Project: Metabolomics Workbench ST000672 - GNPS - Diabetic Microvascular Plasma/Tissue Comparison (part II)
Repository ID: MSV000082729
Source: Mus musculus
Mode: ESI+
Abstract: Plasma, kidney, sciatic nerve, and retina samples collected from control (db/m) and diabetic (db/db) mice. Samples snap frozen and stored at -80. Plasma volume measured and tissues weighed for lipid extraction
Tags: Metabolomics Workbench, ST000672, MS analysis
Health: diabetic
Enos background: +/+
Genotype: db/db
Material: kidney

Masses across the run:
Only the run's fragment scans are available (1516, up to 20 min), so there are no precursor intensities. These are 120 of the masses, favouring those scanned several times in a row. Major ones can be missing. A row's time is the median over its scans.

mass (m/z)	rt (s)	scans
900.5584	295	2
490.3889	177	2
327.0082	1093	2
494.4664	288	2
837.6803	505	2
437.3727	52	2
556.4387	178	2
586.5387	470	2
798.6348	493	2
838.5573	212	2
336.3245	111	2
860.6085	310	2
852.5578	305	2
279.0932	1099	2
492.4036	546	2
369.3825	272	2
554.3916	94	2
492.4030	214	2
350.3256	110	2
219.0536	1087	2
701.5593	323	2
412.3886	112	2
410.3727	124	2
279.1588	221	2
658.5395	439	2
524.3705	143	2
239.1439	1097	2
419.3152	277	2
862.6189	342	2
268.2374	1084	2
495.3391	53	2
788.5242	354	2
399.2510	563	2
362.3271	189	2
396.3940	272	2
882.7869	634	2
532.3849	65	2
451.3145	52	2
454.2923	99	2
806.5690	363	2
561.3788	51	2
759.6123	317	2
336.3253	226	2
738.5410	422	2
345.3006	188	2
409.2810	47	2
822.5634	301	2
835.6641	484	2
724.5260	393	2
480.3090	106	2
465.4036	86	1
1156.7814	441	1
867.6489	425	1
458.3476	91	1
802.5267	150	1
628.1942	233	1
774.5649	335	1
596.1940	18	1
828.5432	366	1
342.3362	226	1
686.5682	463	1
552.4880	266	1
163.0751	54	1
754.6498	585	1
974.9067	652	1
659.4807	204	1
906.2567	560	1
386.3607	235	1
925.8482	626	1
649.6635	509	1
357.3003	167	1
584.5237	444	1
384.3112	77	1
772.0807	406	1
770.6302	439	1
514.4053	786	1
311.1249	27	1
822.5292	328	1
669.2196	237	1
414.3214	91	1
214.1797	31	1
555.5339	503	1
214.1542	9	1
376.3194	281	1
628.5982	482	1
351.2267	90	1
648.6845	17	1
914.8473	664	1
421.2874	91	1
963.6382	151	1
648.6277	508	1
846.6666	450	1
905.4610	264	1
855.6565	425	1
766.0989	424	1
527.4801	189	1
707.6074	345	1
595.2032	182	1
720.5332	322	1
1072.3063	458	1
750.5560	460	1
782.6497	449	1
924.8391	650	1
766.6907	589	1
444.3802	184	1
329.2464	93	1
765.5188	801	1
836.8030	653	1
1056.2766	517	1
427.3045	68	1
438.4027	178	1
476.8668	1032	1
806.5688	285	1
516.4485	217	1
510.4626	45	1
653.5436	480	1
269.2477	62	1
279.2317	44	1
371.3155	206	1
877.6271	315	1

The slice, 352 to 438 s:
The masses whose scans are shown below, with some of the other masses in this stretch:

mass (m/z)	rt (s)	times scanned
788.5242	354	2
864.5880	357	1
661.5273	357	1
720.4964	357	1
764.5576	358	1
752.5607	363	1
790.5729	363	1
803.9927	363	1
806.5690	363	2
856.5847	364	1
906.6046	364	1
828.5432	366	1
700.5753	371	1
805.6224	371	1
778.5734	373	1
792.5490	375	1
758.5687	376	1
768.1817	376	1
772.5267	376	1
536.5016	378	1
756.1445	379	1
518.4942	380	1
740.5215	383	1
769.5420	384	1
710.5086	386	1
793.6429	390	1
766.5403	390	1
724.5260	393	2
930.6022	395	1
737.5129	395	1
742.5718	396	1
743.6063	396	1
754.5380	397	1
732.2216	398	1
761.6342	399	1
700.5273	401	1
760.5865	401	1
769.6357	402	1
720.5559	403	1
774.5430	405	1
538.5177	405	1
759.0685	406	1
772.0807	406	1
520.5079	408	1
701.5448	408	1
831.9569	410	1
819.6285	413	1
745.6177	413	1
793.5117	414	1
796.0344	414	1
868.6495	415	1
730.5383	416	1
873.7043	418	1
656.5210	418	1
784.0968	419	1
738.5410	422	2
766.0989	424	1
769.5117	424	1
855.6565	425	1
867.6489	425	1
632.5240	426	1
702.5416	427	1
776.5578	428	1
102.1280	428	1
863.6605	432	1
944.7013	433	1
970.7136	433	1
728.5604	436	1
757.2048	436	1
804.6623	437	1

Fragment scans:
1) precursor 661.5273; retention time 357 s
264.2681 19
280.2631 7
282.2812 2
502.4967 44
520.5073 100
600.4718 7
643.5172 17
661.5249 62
Likely the lipid PE-Cer 34:1;O2 (C36H73N2O6P, [M+H]+). Estimated probability 0.73.
Annotated peaks: 264.2681 C18H34N+ | 280.2631 C18H34NO+ | 502.4967 C34H64NO+ | 520.5073 C34H66NO2+ (C2H8NO4P lost) | 643.5172 C36H72N2O5P+ (H2O lost) | 661.5249 precursor

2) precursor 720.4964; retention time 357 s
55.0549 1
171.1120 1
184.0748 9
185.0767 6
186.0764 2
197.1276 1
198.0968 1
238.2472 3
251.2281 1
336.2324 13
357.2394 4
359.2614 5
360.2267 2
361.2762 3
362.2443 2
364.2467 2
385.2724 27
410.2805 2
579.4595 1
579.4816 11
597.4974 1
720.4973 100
Ion formula C41H71NO7P+; adduct and structure open. Estimated probability 0.99.
Annotated peaks: 184.0748 C5H15NO4P+ | 357.2394 C16H38O6P+ | 361.2762 C23H37O3+ | 362.2443 C18H37NO4P+ | 579.4816 C39H63O3+ (C2H8NO4P lost) | 720.4973 precursor

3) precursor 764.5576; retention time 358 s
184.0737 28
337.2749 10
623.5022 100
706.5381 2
Ion formula probably C44H79NO7P+. This scan alone may not settle the call. Estimated probability 0.68.
Annotated peaks: 184.0737 C5H15NO4P+ | 337.2749 C21H37O3+

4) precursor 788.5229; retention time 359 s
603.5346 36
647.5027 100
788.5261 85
Ion formula C45H75NO8P+; adduct and structure open.

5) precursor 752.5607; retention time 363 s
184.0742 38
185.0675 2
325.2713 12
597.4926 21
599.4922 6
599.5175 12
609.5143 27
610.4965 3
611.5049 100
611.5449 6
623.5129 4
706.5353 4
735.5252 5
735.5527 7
Ion formula probably C43H79NO7P+. Estimated probability 0.68.
Annotated peaks: 184.0742 C5H15NO4P+ | 599.5175 C36H72O4P+ (C7H7NO3 lost) | 611.5449 C41H71O3+ (C2H8NO4P lost)

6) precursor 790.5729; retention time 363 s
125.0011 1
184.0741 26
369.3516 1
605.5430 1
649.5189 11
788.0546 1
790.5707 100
ether phosphatidylcholine; PC O-38:7; C46H80NO7P; [M+H]+.
Annotated peaks: 184.0741 C5H15NO4P+ | 790.5707 precursor

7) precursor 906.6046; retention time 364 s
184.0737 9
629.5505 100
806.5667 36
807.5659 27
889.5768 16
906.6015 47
Ion formula C47H89NO13P+; adduct and structure open. Estimated probability 0.96.
Annotated peaks: 184.0737 C5H15NO4P+ | 629.5505 C41H73O4+ | 906.6015 precursor

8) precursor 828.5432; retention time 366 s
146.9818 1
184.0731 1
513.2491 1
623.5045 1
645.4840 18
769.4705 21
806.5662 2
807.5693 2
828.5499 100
Ion formula C46H80NNaO8P+; adduct and structure open.

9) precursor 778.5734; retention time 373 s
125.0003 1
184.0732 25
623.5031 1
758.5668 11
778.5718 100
Ion formula probably C45H81NO7P+.
Annotated peaks: 184.0732 C5H15NO4P+ | 778.5718 precursor

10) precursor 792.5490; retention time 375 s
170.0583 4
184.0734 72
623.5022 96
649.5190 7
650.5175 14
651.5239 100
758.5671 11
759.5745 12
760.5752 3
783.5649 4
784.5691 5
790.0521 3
Ion formula C45H79NO8P+; adduct and structure open. Estimated probability 0.97.
Annotated peaks: 170.0583 C4H13NO4P+ | 184.0734 C5H15NO4P+

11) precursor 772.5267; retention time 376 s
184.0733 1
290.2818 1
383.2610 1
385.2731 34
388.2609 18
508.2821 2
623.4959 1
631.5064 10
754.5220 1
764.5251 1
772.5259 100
Likely the lipid PE O-40:9 (C45H74NO7P, [M+H]+). Estimated probability 0.72.
Annotated peaks: 388.2609 C20H39NO4P+ | 508.2821 C27H43NO6P+ | 772.5259 precursor

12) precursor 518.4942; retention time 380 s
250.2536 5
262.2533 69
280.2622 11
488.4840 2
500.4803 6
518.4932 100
Ion C34H64NO2+, likely [M+H-H2O]+ of C34H65NO3; structure open. Estimated probability 0.97.
Annotated peaks: 250.2536 C17H32N+ | 262.2533 C18H32N+ | 518.4932 precursor

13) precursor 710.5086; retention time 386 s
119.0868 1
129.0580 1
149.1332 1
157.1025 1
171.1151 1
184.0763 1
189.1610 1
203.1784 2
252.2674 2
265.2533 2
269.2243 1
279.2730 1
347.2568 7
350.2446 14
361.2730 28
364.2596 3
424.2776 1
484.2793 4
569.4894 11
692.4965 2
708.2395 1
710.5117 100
Ion formula probably C40H73NO7P+.
Annotated peaks: 119.0868 C9H11+ | 265.2533 C18H33O+ | 350.2446 C17H37NO4P+ | 361.2730 C23H37O3+ | 364.2596 C22H36O4+• | 710.5117 precursor

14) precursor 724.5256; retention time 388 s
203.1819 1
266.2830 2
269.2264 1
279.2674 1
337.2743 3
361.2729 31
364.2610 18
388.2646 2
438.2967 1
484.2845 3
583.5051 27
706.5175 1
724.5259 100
A weak lead: PE O-36:5, C41H74NO7P, [M+H]+. Estimated probability 0.59.
Annotated peaks: 269.2264 C20H29+ | 337.2743 C21H37O3+ | 361.2729 C23H37O3+ | 364.2610 C18H39NO4P+ | 388.2646 C27H34NO+ | 484.2845 C25H43NO6P+ | 706.5175 C41H73NO6P+ (H2O lost) | 724.5259 precursor

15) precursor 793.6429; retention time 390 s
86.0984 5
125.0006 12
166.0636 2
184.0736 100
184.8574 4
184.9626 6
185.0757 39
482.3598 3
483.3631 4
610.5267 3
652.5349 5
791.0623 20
Ion C43H90N2O8P+, likely [M+NH4]+ of C43H86NO8P; structure open. Estimated probability 0.88. Class: Glycerophospholipids.
Annotated peaks: 125.0006 C2H6O4P+ | 184.0736 C5H15NO4P+

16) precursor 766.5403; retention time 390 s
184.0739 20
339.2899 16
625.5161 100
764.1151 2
Ion formula C43H77NO8P+; adduct and structure open.

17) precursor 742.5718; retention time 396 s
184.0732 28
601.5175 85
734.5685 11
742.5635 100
Tentative formulas, best first: C42H81NO7P+ 0.41.

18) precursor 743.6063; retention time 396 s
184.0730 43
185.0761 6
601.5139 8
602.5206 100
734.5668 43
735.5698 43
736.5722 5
Ion formula probably C42H84N2O6P+. This ion alone may not settle the call. Estimated probability 0.61.
Annotated peaks: 184.0730 C5H15NO4P+

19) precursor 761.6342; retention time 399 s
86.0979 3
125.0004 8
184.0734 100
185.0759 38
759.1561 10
Ion formula probably C42H87N3O6P+. What was isolated is the M+1 isotope of that ion. Estimated probability 0.51.

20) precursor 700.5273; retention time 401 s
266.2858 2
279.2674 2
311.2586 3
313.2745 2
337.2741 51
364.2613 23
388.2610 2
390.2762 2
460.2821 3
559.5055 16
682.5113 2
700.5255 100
A weak lead: PE O-34:3, C39H74NO7P, [M+H]+. Estimated probability 0.58.
Annotated peaks: 266.2858 C18H36N+ | 279.2674 C19H35O+ | 311.2586 C19H35O3+ | 313.2745 C19H37O3+ | 337.2741 C21H37O3+ | 364.2613 C18H39NO4P+ | 460.2821 C23H43NO6P+ | 700.5255 precursor

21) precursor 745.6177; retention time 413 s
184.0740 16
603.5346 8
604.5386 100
Ion formula C42H86N2O6P+; adduct and structure open.

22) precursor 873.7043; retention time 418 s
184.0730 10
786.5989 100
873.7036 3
Ion C49H98N2O8P+, likely [M+NH4]+ of C49H94NO8P; structure open. Estimated probability 0.85.
Annotated peaks: 184.0730 C5H15NO4P+ | 786.5989 C44H85NO8P+ (C5H13N lost) | 873.7036 precursor

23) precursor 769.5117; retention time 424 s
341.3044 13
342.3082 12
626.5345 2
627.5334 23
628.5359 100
Ion formula probably C44H75NaO7P+. This ion alone may not settle the call. Estimated probability 0.76.
Annotated peaks: 341.3044 C21H41O3+

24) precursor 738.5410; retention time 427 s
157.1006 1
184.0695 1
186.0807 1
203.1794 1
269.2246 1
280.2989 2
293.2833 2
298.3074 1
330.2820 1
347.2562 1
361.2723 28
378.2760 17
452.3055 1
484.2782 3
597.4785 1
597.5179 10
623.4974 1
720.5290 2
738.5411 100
Ion formula C42H77NO7P+; adduct and structure open.

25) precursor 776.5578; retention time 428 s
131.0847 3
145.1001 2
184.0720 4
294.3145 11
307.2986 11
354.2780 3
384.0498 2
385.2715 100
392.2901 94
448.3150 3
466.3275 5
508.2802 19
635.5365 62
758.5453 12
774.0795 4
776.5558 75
Ion formula probably C45H79NO7P+. The call may need more than this one scan.

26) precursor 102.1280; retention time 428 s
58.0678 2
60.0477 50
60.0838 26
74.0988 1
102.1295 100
Ion formula probably C6H16N+.

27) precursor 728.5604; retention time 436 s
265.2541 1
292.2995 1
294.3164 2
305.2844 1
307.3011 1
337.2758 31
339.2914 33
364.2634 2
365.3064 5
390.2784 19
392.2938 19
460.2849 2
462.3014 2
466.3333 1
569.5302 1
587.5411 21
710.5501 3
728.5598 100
[M+H]+ of PE O-36:3, C41H78NO7P. Estimated probability 0.95.
Annotated peaks: 294.3164 C20H40N+ | 307.3011 C21H39O+ | 337.2758 C21H37O3+ | 339.2914 C21H39O3+ | 365.3064 C23H41O3+ | 460.2849 C23H43NO6P+ | 462.3014 C23H45NO6P+ | 587.5411 C39H71O3+ (C2H8NO4P lost) | 710.5501 C41H77NO6P+ (H2O lost) | 728.5598 precursor

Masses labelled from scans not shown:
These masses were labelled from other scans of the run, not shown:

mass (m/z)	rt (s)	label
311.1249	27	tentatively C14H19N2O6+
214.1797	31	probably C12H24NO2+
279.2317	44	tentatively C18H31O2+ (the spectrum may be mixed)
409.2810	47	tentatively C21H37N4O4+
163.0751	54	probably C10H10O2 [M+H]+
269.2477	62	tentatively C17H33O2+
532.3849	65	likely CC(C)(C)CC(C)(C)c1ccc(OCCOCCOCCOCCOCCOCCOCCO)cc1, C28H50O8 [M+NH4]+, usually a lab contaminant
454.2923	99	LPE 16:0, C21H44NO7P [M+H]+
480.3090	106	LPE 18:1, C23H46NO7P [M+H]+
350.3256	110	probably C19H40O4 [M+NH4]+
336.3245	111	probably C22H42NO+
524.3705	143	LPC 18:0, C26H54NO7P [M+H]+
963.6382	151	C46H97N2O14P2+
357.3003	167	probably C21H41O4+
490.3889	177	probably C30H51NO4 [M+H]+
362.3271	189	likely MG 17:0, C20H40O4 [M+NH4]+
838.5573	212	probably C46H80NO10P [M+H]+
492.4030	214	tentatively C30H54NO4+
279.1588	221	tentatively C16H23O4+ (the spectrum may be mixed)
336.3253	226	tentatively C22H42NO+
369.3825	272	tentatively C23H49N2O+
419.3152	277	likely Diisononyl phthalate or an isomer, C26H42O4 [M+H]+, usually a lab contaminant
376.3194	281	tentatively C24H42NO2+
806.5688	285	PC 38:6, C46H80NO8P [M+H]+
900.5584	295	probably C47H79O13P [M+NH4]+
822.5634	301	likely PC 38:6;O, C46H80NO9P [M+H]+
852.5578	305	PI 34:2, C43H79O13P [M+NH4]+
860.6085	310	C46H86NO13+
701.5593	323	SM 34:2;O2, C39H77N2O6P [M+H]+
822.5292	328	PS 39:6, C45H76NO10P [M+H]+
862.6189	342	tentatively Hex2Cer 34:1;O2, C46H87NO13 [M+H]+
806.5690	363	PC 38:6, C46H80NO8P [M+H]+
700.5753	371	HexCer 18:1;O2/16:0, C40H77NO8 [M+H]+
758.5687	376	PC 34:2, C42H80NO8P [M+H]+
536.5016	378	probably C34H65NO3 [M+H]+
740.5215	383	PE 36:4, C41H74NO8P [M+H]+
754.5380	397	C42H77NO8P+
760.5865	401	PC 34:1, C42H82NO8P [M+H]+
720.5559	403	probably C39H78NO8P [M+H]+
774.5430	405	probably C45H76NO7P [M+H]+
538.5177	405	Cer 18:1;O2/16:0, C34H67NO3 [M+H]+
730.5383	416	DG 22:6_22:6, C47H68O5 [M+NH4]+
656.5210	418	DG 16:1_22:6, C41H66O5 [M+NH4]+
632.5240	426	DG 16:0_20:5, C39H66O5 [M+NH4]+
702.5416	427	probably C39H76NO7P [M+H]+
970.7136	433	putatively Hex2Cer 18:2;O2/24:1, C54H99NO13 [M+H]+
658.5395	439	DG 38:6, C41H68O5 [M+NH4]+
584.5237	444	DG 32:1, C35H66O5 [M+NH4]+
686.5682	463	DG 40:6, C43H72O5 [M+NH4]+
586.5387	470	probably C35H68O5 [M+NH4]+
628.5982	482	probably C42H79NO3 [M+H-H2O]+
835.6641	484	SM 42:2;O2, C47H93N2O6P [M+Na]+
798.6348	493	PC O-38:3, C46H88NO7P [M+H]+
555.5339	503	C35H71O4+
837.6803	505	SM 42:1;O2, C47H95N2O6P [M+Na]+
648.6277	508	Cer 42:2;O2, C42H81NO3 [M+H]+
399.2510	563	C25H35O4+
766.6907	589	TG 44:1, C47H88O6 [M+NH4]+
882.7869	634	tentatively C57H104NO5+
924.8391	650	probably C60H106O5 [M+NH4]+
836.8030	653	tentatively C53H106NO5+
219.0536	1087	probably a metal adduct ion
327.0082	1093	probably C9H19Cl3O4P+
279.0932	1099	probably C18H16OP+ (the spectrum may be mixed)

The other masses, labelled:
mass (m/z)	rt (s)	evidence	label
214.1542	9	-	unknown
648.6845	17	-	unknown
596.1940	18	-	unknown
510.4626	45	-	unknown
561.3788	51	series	likely a PEG-type polymer or detergent, in a series with steps of C2H4O
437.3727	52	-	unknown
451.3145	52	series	likely a PEG-type polymer or detergent, in a series with steps of C2H4O
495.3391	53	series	likely a PEG-type polymer or detergent, in a series with steps of C2H4O
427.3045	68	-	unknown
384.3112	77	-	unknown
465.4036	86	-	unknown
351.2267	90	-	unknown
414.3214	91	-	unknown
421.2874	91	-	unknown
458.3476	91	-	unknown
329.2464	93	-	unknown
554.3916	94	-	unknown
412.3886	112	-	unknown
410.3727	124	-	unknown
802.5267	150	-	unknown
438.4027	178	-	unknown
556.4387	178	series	likely a PEG-type polymer or detergent, in a series with steps of C2H4O
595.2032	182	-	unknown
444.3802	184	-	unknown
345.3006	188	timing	probably [M+H]+ of the molecule that gives 362.3271 (likely MG 17:0)
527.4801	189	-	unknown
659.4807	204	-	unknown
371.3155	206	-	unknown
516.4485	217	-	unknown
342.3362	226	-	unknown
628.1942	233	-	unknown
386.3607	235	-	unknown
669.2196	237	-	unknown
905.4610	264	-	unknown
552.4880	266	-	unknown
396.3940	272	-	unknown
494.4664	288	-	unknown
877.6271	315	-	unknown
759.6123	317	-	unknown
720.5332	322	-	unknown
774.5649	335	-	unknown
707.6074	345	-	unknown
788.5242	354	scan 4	probably C45H75NO8P+
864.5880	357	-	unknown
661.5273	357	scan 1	likely PE-Cer 34:1;O2, C36H73N2O6P [M+H]+
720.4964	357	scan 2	C41H71NO7P+
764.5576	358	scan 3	tentatively C44H79NO7P+
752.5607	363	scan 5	tentatively C43H79NO7P+
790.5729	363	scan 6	PC O-38:7, C46H80NO7P [M+H]+
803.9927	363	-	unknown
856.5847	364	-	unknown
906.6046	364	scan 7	C47H89NO13P+
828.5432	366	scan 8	probably C46H80NNaO8P+
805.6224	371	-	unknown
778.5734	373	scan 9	tentatively C45H81NO7P+
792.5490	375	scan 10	C45H79NO8P+
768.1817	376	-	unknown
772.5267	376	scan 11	likely PE O-40:9, C45H74NO7P [M+H]+
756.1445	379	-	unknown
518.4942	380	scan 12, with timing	probably [M+H-H2O]+ of the molecule that gives 536.5016 (C34H65NO3)
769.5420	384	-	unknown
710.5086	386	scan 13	tentatively C40H73NO7P+
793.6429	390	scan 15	probably C43H86NO8P [M+NH4]+
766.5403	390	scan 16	probably C43H77NO8P+
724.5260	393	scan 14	tentatively PE O-36:5, C41H74NO7P [M+H]+
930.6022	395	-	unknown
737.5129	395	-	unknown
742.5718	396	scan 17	unknown
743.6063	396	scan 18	tentatively C42H84N2O6P+
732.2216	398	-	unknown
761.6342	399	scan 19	perhaps an isotope peak of C42H87N3O6P+
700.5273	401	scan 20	tentatively PE O-34:3, C39H74NO7P [M+H]+
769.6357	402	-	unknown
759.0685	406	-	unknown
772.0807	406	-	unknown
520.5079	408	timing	probably [M+H-H2O]+ of the molecule that gives 538.5177 (Cer 18:1;O2/16:0)
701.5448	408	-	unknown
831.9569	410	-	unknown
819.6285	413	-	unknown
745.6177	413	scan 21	probably C42H86N2O6P+
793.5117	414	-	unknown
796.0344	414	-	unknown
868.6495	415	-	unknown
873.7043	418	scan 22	probably C49H94NO8P [M+NH4]+
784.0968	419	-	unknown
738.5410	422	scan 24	probably C42H77NO7P+
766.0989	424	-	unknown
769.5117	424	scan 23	tentatively C44H75NaO7P+
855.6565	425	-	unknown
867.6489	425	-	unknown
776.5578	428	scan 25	tentatively C45H79NO7P+
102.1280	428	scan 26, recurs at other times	tentatively C6H16N+ (perhaps background, or a peak's tail)
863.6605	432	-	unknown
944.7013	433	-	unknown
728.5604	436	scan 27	PE O-36:3, C41H78NO7P [M+H]+
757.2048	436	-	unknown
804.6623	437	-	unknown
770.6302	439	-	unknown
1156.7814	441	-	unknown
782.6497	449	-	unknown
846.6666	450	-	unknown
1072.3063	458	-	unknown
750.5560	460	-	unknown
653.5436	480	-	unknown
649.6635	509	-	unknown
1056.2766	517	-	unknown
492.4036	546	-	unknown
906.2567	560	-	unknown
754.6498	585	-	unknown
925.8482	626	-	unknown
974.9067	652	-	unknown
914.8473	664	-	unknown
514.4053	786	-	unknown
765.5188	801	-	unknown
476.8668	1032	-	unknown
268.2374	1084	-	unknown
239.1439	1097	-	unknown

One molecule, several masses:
- At 189 s, 2 masses probably come from one molecule, likely MG 17:0 (C20H40O4): 362.3271 [M+NH4]+ and 345.3006 [M+H]+.
- At 378 s, 2 masses probably come from one molecule, C34H65NO3: 536.5016 [M+H]+ and 518.4942 [M+H-H2O]+.
- At 405 s, 2 masses probably come from one molecule, Cer 18:1;O2/16:0 (C34H67NO3): 538.5177 [M+H]+ and 520.5079 [M+H-H2O]+.